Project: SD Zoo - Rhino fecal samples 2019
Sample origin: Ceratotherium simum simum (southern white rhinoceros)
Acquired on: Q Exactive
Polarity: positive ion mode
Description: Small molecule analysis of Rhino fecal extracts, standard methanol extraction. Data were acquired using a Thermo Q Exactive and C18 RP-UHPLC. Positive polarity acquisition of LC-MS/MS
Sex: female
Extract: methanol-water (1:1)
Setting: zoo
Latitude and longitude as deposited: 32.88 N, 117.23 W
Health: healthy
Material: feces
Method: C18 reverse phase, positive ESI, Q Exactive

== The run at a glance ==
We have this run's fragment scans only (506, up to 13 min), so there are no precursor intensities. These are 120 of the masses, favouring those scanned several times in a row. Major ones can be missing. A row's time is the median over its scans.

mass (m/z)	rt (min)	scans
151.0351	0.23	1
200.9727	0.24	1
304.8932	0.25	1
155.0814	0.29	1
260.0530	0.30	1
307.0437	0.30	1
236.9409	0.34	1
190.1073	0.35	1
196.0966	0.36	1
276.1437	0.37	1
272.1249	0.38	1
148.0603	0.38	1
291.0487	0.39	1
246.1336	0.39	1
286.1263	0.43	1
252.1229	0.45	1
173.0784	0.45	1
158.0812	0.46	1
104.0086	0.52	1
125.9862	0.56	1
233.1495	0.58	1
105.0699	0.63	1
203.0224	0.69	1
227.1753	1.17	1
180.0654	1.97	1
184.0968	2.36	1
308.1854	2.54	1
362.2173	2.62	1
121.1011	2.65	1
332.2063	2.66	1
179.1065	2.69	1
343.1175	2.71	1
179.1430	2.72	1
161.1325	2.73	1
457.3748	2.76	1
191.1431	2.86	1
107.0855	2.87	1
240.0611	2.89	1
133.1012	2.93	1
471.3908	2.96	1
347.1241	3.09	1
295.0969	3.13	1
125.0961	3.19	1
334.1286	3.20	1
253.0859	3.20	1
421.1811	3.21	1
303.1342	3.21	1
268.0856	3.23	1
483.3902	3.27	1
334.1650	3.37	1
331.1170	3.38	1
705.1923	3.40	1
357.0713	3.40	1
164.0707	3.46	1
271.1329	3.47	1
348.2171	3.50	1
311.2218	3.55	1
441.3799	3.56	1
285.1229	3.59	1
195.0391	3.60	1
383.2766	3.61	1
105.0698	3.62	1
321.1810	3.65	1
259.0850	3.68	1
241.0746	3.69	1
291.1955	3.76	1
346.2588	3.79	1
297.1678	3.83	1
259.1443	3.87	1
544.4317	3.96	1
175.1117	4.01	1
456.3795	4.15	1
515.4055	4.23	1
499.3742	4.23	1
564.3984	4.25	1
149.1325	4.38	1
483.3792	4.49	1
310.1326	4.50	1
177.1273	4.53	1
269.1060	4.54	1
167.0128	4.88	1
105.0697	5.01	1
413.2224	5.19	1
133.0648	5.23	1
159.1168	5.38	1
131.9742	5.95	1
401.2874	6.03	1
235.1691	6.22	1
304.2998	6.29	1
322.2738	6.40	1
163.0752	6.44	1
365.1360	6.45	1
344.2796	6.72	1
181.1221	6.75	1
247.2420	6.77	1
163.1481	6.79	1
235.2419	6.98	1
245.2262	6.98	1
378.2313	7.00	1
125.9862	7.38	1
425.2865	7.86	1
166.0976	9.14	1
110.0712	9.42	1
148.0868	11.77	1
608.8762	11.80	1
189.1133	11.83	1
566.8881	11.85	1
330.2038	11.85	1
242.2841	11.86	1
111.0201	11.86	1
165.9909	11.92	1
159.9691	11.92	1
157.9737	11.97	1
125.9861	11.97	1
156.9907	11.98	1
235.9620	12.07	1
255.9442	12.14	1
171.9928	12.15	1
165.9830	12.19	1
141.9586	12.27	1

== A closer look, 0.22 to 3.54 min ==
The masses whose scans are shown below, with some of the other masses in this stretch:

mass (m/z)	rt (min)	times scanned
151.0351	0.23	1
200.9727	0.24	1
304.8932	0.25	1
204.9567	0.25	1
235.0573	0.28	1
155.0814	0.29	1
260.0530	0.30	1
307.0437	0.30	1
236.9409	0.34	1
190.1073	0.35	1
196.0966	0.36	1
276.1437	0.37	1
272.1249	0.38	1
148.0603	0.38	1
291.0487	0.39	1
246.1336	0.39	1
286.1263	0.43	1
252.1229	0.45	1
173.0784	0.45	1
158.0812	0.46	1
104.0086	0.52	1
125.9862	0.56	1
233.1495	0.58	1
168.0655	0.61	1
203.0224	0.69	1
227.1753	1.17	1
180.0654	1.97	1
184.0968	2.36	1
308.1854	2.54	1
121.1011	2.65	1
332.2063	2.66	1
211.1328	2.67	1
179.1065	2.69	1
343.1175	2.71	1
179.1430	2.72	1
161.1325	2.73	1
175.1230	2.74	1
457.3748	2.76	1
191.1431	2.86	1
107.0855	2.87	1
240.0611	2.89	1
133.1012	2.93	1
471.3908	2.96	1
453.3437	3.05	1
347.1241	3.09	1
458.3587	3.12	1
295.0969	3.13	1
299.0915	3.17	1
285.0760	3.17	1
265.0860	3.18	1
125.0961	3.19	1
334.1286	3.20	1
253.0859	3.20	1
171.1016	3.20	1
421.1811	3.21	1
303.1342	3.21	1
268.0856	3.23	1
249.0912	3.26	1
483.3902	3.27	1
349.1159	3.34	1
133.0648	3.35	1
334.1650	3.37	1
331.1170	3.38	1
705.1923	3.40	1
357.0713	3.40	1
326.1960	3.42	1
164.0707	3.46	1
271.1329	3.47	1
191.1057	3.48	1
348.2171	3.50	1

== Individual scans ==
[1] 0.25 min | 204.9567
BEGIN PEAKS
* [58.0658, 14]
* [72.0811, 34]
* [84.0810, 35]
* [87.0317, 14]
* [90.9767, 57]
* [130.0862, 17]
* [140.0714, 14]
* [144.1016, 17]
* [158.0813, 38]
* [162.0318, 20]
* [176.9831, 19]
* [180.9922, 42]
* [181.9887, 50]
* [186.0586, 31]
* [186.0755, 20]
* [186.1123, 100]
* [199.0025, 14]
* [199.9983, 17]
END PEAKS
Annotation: No confident match or formula.

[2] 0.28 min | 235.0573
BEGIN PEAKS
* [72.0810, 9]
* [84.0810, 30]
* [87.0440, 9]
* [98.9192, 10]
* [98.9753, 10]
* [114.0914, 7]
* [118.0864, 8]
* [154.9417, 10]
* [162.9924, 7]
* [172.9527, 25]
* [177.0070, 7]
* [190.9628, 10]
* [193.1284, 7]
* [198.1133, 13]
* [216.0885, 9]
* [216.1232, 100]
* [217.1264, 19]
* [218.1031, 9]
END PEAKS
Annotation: By mass alone: 118.0864 C5H12NO2+, 87.0440 C4H7O2+, 84.0810 C5H10N+.

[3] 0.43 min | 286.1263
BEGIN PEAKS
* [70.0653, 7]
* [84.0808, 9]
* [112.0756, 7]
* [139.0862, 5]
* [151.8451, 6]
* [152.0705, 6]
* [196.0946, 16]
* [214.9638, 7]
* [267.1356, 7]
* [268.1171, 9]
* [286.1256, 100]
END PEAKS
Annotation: Ion formula C11H21NNaO6+; adduct and structure open. This ion alone may not settle the call. (p = 0.92).
Peaks:
m/z 70.0653 C4H8N+
m/z 84.0808 C5H10N+
m/z 112.0756 C6H10NO+
m/z 152.0705 C8H10NO2+
m/z 196.0946 C8H15NNaO3+ (C3H6O3 lost)
m/z 286.1256 precursor

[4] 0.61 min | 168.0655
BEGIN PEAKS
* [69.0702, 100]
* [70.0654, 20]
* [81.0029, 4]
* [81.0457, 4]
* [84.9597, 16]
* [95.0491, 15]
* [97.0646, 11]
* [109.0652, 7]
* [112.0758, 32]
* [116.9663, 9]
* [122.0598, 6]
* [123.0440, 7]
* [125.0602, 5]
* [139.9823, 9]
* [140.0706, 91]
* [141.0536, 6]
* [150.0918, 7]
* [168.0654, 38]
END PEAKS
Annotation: Ion formula C8H10NO3+; adduct and structure open. (p = 0.99).
Peaks:
m/z 69.0702 C5H9+ (C3HNO3 lost)
m/z 70.0654 C4H8N+ (C4H2O3 lost)
m/z 95.0491 C6H7O+ (C2H3NO2 lost)
m/z 97.0646 C6H9O+ (C2HNO2 lost)
m/z 109.0652 C7H9O+ (CHNO2 lost)
m/z 112.0758 C6H10NO+ (C2O2 lost)
m/z 122.0598 C7H8NO+ (CH2O2 lost)
m/z 123.0440 C7H7O2+ (CH3NO lost)
m/z 125.0602 C7H9O2+ (HNCO lost)
m/z 140.0706 C7H10NO2+ (CO lost)
m/z 168.0654 precursor

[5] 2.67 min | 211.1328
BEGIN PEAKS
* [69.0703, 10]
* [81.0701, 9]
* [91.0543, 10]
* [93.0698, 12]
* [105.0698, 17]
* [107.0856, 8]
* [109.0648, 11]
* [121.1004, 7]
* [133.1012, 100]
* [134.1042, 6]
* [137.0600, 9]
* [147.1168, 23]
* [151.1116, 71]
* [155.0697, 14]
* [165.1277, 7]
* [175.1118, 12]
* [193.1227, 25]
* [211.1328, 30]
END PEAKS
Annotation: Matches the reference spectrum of Jasmonic acid. Formula C12H18O3, ion [M+H]+, structure CCC=CCC1C(=O)CCC1CC(=O)O. (Lipids and lipid-like molecules / Fatty Acyls).
Peaks:
m/z 69.0703 C5H9+ (*CC=CCC)
m/z 81.0701 C6H9+
m/z 91.0543 C7H7+
m/z 93.0698 C7H9+
m/z 105.0698 C8H9+
m/z 107.0856 C8H11+
m/z 109.0648 C7H9O+
m/z 121.1004 C9H13+ (C3H6O3 lost)
m/z 133.1012 C10H13+ (C2H6O3 lost)
m/z 137.0600 C8H9O2+ (C4H10O lost)
m/z 147.1168 C11H15+ (CH2O2 + H2O lost)
m/z 151.1116 C10H15O+ (*C1CCC(=O)C1CC=CCC)
m/z 155.0697 C8H11O3+ (*CC1C(=O)CCC1CC(=O)O)
m/z 165.1277 C11H17O+ (CH2O2 lost)
m/z 175.1118 C12H15O+ (2 H2O lost)
m/z 193.1227 C12H17O2+ (H2O lost)
m/z 211.1328 precursor

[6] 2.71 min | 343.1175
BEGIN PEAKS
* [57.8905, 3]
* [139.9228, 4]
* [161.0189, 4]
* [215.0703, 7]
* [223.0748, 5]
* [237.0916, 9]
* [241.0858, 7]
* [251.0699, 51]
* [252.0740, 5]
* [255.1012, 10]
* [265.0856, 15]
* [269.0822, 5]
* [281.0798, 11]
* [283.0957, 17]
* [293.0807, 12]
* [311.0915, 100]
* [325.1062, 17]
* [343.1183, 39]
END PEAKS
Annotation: Likely formula C19H18O6 ([M+H]+, ion C19H19O6+). (p = 0.74).
Peaks:
m/z 215.0703 C13H11O3+
m/z 223.0748 C15H11O2+
m/z 237.0916 C16H13O2+
m/z 241.0858 C15H13O3+
m/z 251.0699 C16H11O3+ (C3H8O3 lost)
m/z 255.1012 C16H15O3+ (C3H4O3 lost)
m/z 265.0856 C17H13O3+ (C2H6O3 lost)
m/z 283.0957 C17H15O4+ (C2H4O2 lost)
m/z 293.0807 C18H13O4+
m/z 311.0915 C18H15O5+ (CH4O lost)
m/z 325.1062 C19H17O5+ (H2O lost)
m/z 343.1183 precursor

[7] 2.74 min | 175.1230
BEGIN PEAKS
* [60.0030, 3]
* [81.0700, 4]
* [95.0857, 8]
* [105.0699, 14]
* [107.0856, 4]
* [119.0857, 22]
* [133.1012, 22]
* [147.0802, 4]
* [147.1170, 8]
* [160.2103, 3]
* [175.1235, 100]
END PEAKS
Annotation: Ion formula C11H15N2+; adduct and structure open. (p = 1.00).
Peaks:
m/z 81.0700 C6H9+ (C5H6N2 lost)
m/z 95.0857 C7H11+ (C4H4N2 lost)
m/z 105.0699 C8H9+ (C3H6N2 lost)
m/z 107.0856 C8H11+ (C3H4N2 lost)
m/z 119.0857 C9H11+ (C2H4N2 lost)
m/z 133.1012 C10H13+ (CH2N2 lost)
m/z 175.1235 precursor

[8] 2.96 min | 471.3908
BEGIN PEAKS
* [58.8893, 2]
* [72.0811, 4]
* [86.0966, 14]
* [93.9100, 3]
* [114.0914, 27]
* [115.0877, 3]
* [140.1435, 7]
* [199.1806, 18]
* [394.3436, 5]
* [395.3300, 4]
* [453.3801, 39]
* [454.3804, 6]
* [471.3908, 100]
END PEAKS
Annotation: Mass differences fit H2O to 453.3801. Ranked ion formulas (unconfirmed): C25H51N4O4+ 0.84. If right, neutral C25H50N4O4, [M+H]+. Assuming C25H51N4O4+: fragments: 453.3801 C25H49N4O3+, 394.3436 C23H44N3O2+, 199.1806 C11H23N2O+, 140.1435 C9H18N+, 114.0914 C6H12NO+, 86.0966 C5H12N+, 72.0811 C4H10N+.

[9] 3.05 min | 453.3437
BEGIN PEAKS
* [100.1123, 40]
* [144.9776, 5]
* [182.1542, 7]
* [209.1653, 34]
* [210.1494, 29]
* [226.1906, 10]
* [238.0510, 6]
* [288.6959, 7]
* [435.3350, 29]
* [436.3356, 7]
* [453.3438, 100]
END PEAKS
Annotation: Ion formula C24H45N4O4+; adduct and structure open. (p = 1.00). Class: Lactams.
Peaks:
m/z 100.1123 C6H14N+
m/z 182.1542 C11H20NO+
m/z 209.1653 C12H21N2O+
m/z 210.1494 C12H20NO2+
m/z 226.1906 C12H24N3O+
m/z 453.3438 precursor

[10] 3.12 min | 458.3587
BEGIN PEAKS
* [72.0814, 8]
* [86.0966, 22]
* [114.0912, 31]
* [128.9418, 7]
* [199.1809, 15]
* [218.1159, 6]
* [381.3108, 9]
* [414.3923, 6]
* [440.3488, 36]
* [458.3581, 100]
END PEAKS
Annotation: Ion formula probably C24H48N3O5+. (p = 0.51).
Peaks:
m/z 72.0814 C4H10N+
m/z 86.0966 C5H12N+
m/z 114.0912 C6H12NO+
m/z 199.1809 C11H23N2O+
m/z 381.3108 C22H41N2O3+ (C2H7NO2 lost)
m/z 440.3488 C24H46N3O4+ (H2O lost)
m/z 458.3581 precursor

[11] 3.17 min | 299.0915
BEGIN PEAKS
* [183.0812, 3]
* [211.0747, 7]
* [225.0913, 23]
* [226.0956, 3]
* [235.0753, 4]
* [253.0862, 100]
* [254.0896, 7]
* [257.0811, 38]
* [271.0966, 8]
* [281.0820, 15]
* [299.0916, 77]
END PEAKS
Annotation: Likely formula C17H14O5 ([M+H]+, ion C17H15O5+). (p = 0.91).
Ranked candidates for C17H14O5 [M+H]+:
0.09 Trichoflectin, CC=CC1=CC2=CC(=O)C3(C)OC(=O)C(C(C)=O)=C3C2=CO1
0.03 7-hydroxy-3-(4-methoxyphenyl)-7-methylisochromene-6,8-dione, COc1ccc(C2=CC3=CC(=O)C(C)(O)C(=O)C3=CO2)cc1
0.88 something else
Peaks:
m/z 211.0747 C14H11O2+ (C3H4O3 lost)
m/z 225.0913 C15H13O2+ (C2H2O3 lost)
m/z 235.0753 C16H11O2+ (CH2O2 + H2O lost)
m/z 253.0862 C16H13O3+ (CH2O2 lost)
m/z 257.0811 C15H13O4+ (C2H2O lost)
m/z 271.0966 C16H15O4+ (CO lost)
m/z 299.0916 precursor

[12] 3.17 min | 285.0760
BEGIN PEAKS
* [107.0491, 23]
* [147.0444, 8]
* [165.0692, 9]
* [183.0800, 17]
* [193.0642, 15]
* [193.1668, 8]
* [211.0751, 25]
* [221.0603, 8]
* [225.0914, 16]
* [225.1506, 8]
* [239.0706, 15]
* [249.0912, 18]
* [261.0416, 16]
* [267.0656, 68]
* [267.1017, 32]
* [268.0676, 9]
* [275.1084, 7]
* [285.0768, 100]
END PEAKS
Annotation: Ion formula C16H13O5+; adduct and structure open. (p = 1.00).
Ranked candidates for C16H12O5 [M+H]+:
0.15 brazilein, O=C1C=C2CC3(O)COc4cc(O)ccc4C3=C2C=C1O
0.85 something else
Peaks:
m/z 107.0491 C7H7O+
m/z 147.0444 C9H7O2+
m/z 165.0692 C13H9+
m/z 183.0800 C13H11O+
m/z 193.0642 C14H9O+ (C2H4O4 lost)
m/z 211.0751 C14H11O2+ (C2H2O3 lost)
m/z 221.0603 C15H9O2+ (CH2O2 + H2O lost)
m/z 239.0706 C15H11O3+ (CH2O2 lost)
m/z 267.0656 C16H11O4+ (H2O lost)
m/z 285.0768 precursor

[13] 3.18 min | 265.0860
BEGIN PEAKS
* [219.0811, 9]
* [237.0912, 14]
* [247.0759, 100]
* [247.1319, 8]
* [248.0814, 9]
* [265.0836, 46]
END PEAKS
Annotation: Ion formula C17H13O3+; adduct and structure open. (p = 1.00).
Peaks:
m/z 219.0811 C16H11O+ (CH2O2 lost)
m/z 237.0912 C16H13O2+ (CO lost)
m/z 247.0759 C17H11O2+ (H2O lost)
m/z 265.0836 precursor

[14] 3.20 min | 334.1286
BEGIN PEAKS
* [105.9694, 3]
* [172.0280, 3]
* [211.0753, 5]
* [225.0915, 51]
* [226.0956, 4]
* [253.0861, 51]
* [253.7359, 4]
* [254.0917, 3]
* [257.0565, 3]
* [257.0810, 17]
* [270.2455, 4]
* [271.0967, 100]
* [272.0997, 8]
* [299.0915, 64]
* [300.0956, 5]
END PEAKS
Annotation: Likely formula C17H16O6 ([M+NH4]+, ion C17H20NO6+). (p = 0.98).
Ranked candidates for C17H16O6 [M+NH4]+:
0.20 O=C(O)Cc1cc(Cc2ccc(O)c(CC(=O)O)c2)ccc1O
0.04 O=C(O)CCc1ccc(O)c(-c2cc(CC(=O)O)ccc2O)c1 (in silico)
0.76 something else
Peaks:
m/z 211.0753 C14H11O2+
m/z 225.0915 C15H13O2+
m/z 253.0861 C16H13O3+
m/z 257.0810 C15H13O4+ (C2H7NO2 lost)
m/z 271.0967 C16H15O4+ (CH5NO2 lost)
m/z 299.0915 C17H15O5+ (H2O + NH3 lost)

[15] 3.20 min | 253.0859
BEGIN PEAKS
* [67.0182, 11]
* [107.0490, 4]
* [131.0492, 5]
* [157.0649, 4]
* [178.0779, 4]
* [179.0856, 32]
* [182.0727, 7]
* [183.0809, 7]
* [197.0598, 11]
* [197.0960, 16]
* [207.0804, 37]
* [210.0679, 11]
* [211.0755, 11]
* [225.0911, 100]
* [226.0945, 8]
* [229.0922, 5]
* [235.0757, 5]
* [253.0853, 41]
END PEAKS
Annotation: Ion formula C16H13O3+; adduct and structure open. (p = 1.00).
Peaks:
m/z 67.0182 C4H3O+
m/z 107.0490 C7H7O+
m/z 131.0492 C9H7O+
m/z 179.0856 C14H11+ (C2H2O3 lost)
m/z 183.0809 C13H11O+ (C3H2O2 lost)
m/z 197.0598 C13H9O2+ (C3H4O lost)
m/z 197.0960 C14H13O+ (C2O2 lost)
m/z 207.0804 C15H11O+ (CH2O2 lost)
m/z 210.0679 C14H10O2+•
m/z 211.0755 C14H11O2+ (C2H2O lost)
m/z 225.0911 C15H13O2+ (CO lost)
m/z 235.0757 C16H11O2+ (H2O lost)
m/z 253.0853 precursor

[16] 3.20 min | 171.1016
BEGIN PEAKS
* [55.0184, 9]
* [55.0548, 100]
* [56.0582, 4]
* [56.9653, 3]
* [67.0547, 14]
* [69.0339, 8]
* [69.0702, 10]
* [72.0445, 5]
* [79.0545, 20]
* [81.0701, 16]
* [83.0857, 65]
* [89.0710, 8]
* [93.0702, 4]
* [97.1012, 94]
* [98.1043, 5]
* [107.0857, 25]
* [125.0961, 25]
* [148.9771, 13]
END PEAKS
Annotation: Ion formula C9H15O3+; adduct and structure open. (p = 1.00). Class: Lactones.
Peaks:
m/z 55.0184 C3H3O+
m/z 55.0548 C4H7+
m/z 67.0547 C5H7+
m/z 69.0339 C4H5O+
m/z 69.0702 C5H9+
m/z 79.0545 C6H7+ (C3H8O3 lost)
m/z 81.0701 C6H9+ (C3H6O3 lost)
m/z 83.0857 C6H11+ (C3H4O3 lost)
m/z 97.1012 C7H13+ (C2H2O3 lost)
m/z 107.0857 C8H11+ (CH2O2 + H2O lost)
m/z 125.0961 C8H13O+ (CH2O2 lost)

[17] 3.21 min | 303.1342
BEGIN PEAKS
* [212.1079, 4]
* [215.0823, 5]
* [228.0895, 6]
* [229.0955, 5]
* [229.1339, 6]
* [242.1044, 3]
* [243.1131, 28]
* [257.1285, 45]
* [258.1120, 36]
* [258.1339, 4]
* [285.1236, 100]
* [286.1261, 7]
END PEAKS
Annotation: Likely formula C16H18N2O4 ([M+H]+, ion C16H19N2O4+). (p = 0.95).
Ranked candidates for C16H18N2O4 [M+H]+:
0.38 C=CC1=C(C)C(=CC2=C(C)C(CCC(=O)O)C(=O)N2)NC1=O
0.35 C=CC1=C(C)C(=O)NC1=CC1=C(C)C(CCC(=O)O)C(=O)N1
0.27 something else
Peaks:
m/z 215.0823 C12H11N2O2+ (C4H8O2 lost)
m/z 229.1339 C14H17N2O+ (C2H2O3 lost)
m/z 243.1131 C14H15N2O2+ (C2H4O2 lost)
m/z 257.1285 C15H17N2O2+ (CH2O2 lost)
m/z 258.1120 C15H16NO3+ (CH3NO lost)
m/z 285.1236 C16H17N2O3+ (H2O lost)

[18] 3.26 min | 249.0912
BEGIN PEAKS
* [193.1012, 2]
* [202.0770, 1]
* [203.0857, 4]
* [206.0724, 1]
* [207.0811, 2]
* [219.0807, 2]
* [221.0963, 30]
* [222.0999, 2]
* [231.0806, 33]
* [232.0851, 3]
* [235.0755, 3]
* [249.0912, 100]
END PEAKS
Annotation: Ion formula C17H13O2+; adduct and structure open. (p = 1.00).
Peaks:
m/z 193.1012 C15H13+ (C2O2 lost)
m/z 203.0857 C16H11+ (CH2O2 lost)
m/z 207.0811 C15H11O+ (C2H2O lost)
m/z 219.0807 C16H11O+ (CH2O lost)
m/z 221.0963 C16H13O+ (CO lost)
m/z 231.0806 C17H11O+ (H2O lost)
m/z 235.0755 C16H11O2+ (CH2 lost)
m/z 249.0912 precursor

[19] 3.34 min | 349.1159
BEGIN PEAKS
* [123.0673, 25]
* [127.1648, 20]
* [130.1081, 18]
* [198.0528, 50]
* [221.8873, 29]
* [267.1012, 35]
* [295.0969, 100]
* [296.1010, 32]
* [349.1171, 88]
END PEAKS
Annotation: Likely formula C18H18N2O4 ([M+Na]+, ion C18H18N2NaO4+). (p = 0.70).
Ranked candidates for C18H18N2O4 [M+Na]+:
0.19 scriptaid, O=C(CCCCCN1C(=O)c2cccc3cccc(c23)C1=O)NO
0.81 something else
Peaks:
m/z 123.0673 C7H9NO+•
m/z 198.0528 C10H9NNaO2+
m/z 267.1012 C17H15O3+ (CH3N2NaO lost)
m/z 295.0969 C18H15O4+ (H3N2Na lost)
m/z 349.1171 precursor

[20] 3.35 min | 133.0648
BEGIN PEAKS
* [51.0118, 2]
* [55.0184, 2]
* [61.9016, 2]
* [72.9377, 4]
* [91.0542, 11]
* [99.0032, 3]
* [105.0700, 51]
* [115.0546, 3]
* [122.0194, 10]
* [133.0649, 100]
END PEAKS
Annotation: Ion formula C9H9O+; adduct and structure open. (p = 1.00).
Peaks:
m/z 55.0184 C3H3O+ (C6H6 lost)
m/z 91.0542 C7H7+ (C2H2O lost)
m/z 105.0700 C8H9+ (CO lost)
m/z 115.0546 C9H7+ (H2O lost)
m/z 133.0649 precursor

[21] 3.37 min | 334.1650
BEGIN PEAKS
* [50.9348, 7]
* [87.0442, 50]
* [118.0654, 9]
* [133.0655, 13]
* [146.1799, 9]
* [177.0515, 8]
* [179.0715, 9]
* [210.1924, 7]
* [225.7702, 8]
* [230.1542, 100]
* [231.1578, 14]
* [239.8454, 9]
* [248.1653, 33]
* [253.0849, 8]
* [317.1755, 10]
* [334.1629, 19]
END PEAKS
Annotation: Ion formula C18H24NO5+; adduct and structure open. (p = 0.99).
Peaks:
m/z 87.0442 C4H7O2+
m/z 118.0654 C8H8N+
m/z 133.0655 C9H9O+
m/z 230.1542 C15H20NO+
m/z 248.1653 C15H22NO2+ (C3H2O3 lost)
m/z 334.1629 precursor

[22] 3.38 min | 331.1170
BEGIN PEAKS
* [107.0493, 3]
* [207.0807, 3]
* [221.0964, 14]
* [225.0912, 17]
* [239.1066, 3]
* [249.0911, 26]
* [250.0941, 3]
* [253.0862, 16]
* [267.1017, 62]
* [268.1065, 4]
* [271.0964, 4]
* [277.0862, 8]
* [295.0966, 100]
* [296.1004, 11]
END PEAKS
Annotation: Likely formula C18H18O6 ([M+H]+, ion C18H19O6+). (p = 0.91).
Ranked candidates for C18H18O6 [M+H]+:
0.26 O=C(O)CCc1ccc(O)c(-c2cc(CCC(=O)O)ccc2O)c1
0.08 O=C(O)CCc1ccc(Oc2cc(CCC(=O)O)ccc2O)cc1
0.66 something else
Peaks:
m/z 221.0964 C16H13O+
m/z 225.0912 C15H13O2+
m/z 249.0911 C17H13O2+
m/z 253.0862 C16H13O3+ (C2H6O3 lost)
m/z 267.1017 C17H15O3+ (CH2O2 + H2O lost)
m/z 271.0964 C16H15O4+ (C2H4O2 lost)
m/z 277.0862 C18H13O3+ (3 H2O lost)
m/z 295.0966 C18H15O4+ (2 H2O lost)

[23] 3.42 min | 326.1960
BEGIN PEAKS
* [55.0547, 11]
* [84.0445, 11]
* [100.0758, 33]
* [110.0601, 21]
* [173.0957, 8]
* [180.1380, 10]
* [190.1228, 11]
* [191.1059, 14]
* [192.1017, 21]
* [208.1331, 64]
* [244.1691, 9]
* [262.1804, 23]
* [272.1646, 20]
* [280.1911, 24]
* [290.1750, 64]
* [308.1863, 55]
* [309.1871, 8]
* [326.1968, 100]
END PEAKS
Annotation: Ion formula C17H28NO5+; adduct and structure open. (p = 0.99).
Peaks:
m/z 55.0547 C4H7+
m/z 84.0445 C4H6NO+
m/z 100.0758 C5H10NO+
m/z 110.0601 C6H8NO+
m/z 173.0957 C12H13O+
m/z 180.1380 C11H18NO+
m/z 190.1228 C12H16NO+
m/z 191.1059 C12H15O2+
m/z 192.1017 C11H14NO2+
m/z 208.1331 C12H18NO2+
m/z 244.1691 C16H22NO+
m/z 262.1804 C16H24NO2+ (CH2O2 + H2O lost)
m/z 272.1646 C17H22NO2+ (3 H2O lost)
m/z 280.1911 C16H26NO3+ (CH2O2 lost)
m/z 290.1750 C17H24NO3+ (2 H2O lost)
m/z 308.1863 C17H26NO4+ (H2O lost)
m/z 326.1968 precursor

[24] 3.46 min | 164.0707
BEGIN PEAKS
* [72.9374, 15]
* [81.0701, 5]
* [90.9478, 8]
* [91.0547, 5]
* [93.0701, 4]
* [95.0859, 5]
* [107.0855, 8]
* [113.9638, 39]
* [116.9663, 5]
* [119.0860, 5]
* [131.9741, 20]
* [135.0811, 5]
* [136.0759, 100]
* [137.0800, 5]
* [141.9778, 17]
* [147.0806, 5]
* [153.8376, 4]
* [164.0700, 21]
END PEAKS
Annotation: Ion formula C9H10NO2+; adduct and structure open. This ion alone may not settle the call. (p = 0.97).
Peaks:
m/z 81.0701 C6H9+ (C3HNO2 lost)
m/z 91.0547 C7H7+ (C2H3NO2 lost)
m/z 93.0701 C7H9+ (C2HNO2 lost)
m/z 136.0759 C8H10NO+ (CO lost)
m/z 164.0700 precursor

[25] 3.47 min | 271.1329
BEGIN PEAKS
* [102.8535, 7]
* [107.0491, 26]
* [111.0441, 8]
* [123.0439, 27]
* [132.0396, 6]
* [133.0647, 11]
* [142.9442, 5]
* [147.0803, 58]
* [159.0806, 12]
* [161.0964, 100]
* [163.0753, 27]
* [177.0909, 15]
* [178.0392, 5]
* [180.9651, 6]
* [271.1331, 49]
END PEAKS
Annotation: Ion formula C17H19O3+; adduct and structure open. (p = 1.00).
Peaks:
m/z 107.0491 C7H7O+
m/z 111.0441 C6H7O2+
m/z 123.0439 C7H7O2+
m/z 133.0647 C9H9O+
m/z 147.0803 C10H11O+
m/z 159.0806 C11H11O+
m/z 161.0964 C11H13O+
m/z 163.0753 C10H11O2+
m/z 177.0909 C11H13O2+ (C6H6O lost)
m/z 271.1331 precursor

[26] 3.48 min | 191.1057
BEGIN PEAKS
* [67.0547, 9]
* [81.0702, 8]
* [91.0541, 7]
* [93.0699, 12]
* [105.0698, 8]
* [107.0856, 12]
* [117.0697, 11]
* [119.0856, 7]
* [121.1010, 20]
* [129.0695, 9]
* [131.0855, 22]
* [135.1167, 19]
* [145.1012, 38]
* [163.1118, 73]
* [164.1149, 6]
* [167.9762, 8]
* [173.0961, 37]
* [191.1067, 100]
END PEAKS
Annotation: Ion formula C12H15O2+; adduct and structure open. (p = 1.00).
Ranked candidates:
0.09 CCC=Cc1oc(O)c2c1CCC=C2 as [M+H]+
0.05 O=C1CC2CCC(=O)C2CC=CCCO1 as [M+H-H2O]+
0.04 O=C(O)CCCCCCC1=CC=CC1=O as [M+H-H2O]+ (in silico)
0.82 something else
Peaks:
m/z 67.0547 C5H7+
m/z 81.0702 C6H9+
m/z 91.0541 C7H7+
m/z 93.0699 C7H9+ (C5H6O2 lost)
m/z 105.0698 C8H9+ (C4H6O2 lost)
m/z 107.0856 C8H11+ (C4H4O2 lost)
m/z 117.0697 C9H9+ (C3H6O2 lost)
m/z 119.0856 C9H11+ (C3H4O2 lost)
m/z 121.1010 C9H13+ (C3H2O2 lost)
m/z 129.0695 C10H9+ (C2H6O2 lost)
m/z 131.0855 C10H11+ (C2H4O2 lost)
m/z 135.1167 C10H15+ (C2O2 lost)
m/z 145.1012 C11H13+ (CH2O2 lost)
m/z 163.1118 C11H15O+ (CO lost)
m/z 173.0961 C12H13O+ (H2O lost)
m/z 191.1067 precursor

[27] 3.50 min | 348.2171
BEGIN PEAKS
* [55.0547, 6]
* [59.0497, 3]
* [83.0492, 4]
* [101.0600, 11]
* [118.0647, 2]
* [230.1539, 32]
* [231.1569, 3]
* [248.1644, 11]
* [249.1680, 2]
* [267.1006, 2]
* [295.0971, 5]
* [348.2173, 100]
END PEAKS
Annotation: Ion formula probably C20H30NO4+. (p = 0.89).
Peaks:
m/z 55.0547 C4H7+
m/z 59.0497 C3H7O+
m/z 83.0492 C5H7O+
m/z 101.0600 C5H9O2+
m/z 118.0647 C8H8N+
m/z 230.1539 C15H20NO+
m/z 248.1644 C15H22NO2+
m/z 348.2173 precursor

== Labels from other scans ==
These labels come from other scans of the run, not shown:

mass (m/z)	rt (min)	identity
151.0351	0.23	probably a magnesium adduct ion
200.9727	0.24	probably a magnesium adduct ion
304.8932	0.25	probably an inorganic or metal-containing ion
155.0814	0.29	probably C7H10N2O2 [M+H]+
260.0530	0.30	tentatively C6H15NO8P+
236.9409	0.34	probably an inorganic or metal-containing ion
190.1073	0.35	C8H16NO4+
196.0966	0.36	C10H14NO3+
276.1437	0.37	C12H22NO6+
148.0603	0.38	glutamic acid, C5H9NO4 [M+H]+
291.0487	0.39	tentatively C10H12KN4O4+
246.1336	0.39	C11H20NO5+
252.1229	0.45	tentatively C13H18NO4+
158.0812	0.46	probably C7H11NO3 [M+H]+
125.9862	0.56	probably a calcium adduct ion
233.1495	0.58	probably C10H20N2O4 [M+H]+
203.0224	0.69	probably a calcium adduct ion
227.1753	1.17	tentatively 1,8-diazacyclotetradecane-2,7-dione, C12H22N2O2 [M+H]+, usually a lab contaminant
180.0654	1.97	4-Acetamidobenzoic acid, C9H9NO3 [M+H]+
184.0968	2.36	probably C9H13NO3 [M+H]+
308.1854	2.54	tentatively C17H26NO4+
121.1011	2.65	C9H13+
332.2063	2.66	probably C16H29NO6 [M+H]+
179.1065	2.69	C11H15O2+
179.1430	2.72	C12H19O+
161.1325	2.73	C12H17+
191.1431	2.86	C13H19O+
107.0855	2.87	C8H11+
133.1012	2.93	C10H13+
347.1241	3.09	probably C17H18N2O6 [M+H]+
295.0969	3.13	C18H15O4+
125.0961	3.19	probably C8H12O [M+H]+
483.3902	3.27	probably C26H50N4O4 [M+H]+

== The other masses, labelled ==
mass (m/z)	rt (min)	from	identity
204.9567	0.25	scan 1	not assigned
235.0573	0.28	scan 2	not assigned
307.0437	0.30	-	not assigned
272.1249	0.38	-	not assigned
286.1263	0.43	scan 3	probably C11H21NNaO6+
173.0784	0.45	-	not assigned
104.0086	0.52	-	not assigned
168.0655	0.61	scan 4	C8H10NO3+
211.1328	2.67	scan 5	putatively Jasmonic acid, C12H18O3 [M+H]+
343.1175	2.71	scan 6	probably C19H18O6 [M+H]+
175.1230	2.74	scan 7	C11H15N2+
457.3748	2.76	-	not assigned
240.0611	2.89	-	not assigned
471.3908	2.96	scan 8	not assigned
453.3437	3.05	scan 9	C24H45N4O4+
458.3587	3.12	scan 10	tentatively C24H48N3O5+
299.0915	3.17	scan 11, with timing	probably [M+H-H2O]+ of the molecule that gives 334.1286 (C17H16O6)
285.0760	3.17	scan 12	C16H13O5+
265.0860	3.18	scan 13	C17H13O3+
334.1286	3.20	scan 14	probably C17H16O6 [M+NH4]+
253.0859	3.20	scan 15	C16H13O3+
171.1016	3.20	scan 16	C9H15O3+
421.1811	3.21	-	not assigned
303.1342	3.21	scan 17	probably C16H18N2O4 [M+H]+
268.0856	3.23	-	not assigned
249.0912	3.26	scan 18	C17H13O2+
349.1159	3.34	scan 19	probably C18H18N2O4 [M+Na]+
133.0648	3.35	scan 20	C9H9O+
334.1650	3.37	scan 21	C18H24NO5+
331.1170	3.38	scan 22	probably C18H18O6 [M+H]+
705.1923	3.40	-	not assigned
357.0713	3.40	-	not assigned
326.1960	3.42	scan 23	C17H28NO5+
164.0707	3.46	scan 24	probably C9H10NO2+
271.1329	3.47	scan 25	C17H19O3+
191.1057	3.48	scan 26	C12H15O2+
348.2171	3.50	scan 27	tentatively C20H30NO4+

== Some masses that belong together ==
- At 3.20 min, 2 masses probably come from one molecule, C17H16O6: 334.1286 [M+NH4]+ and 299.0915 [M+H-H2O]+.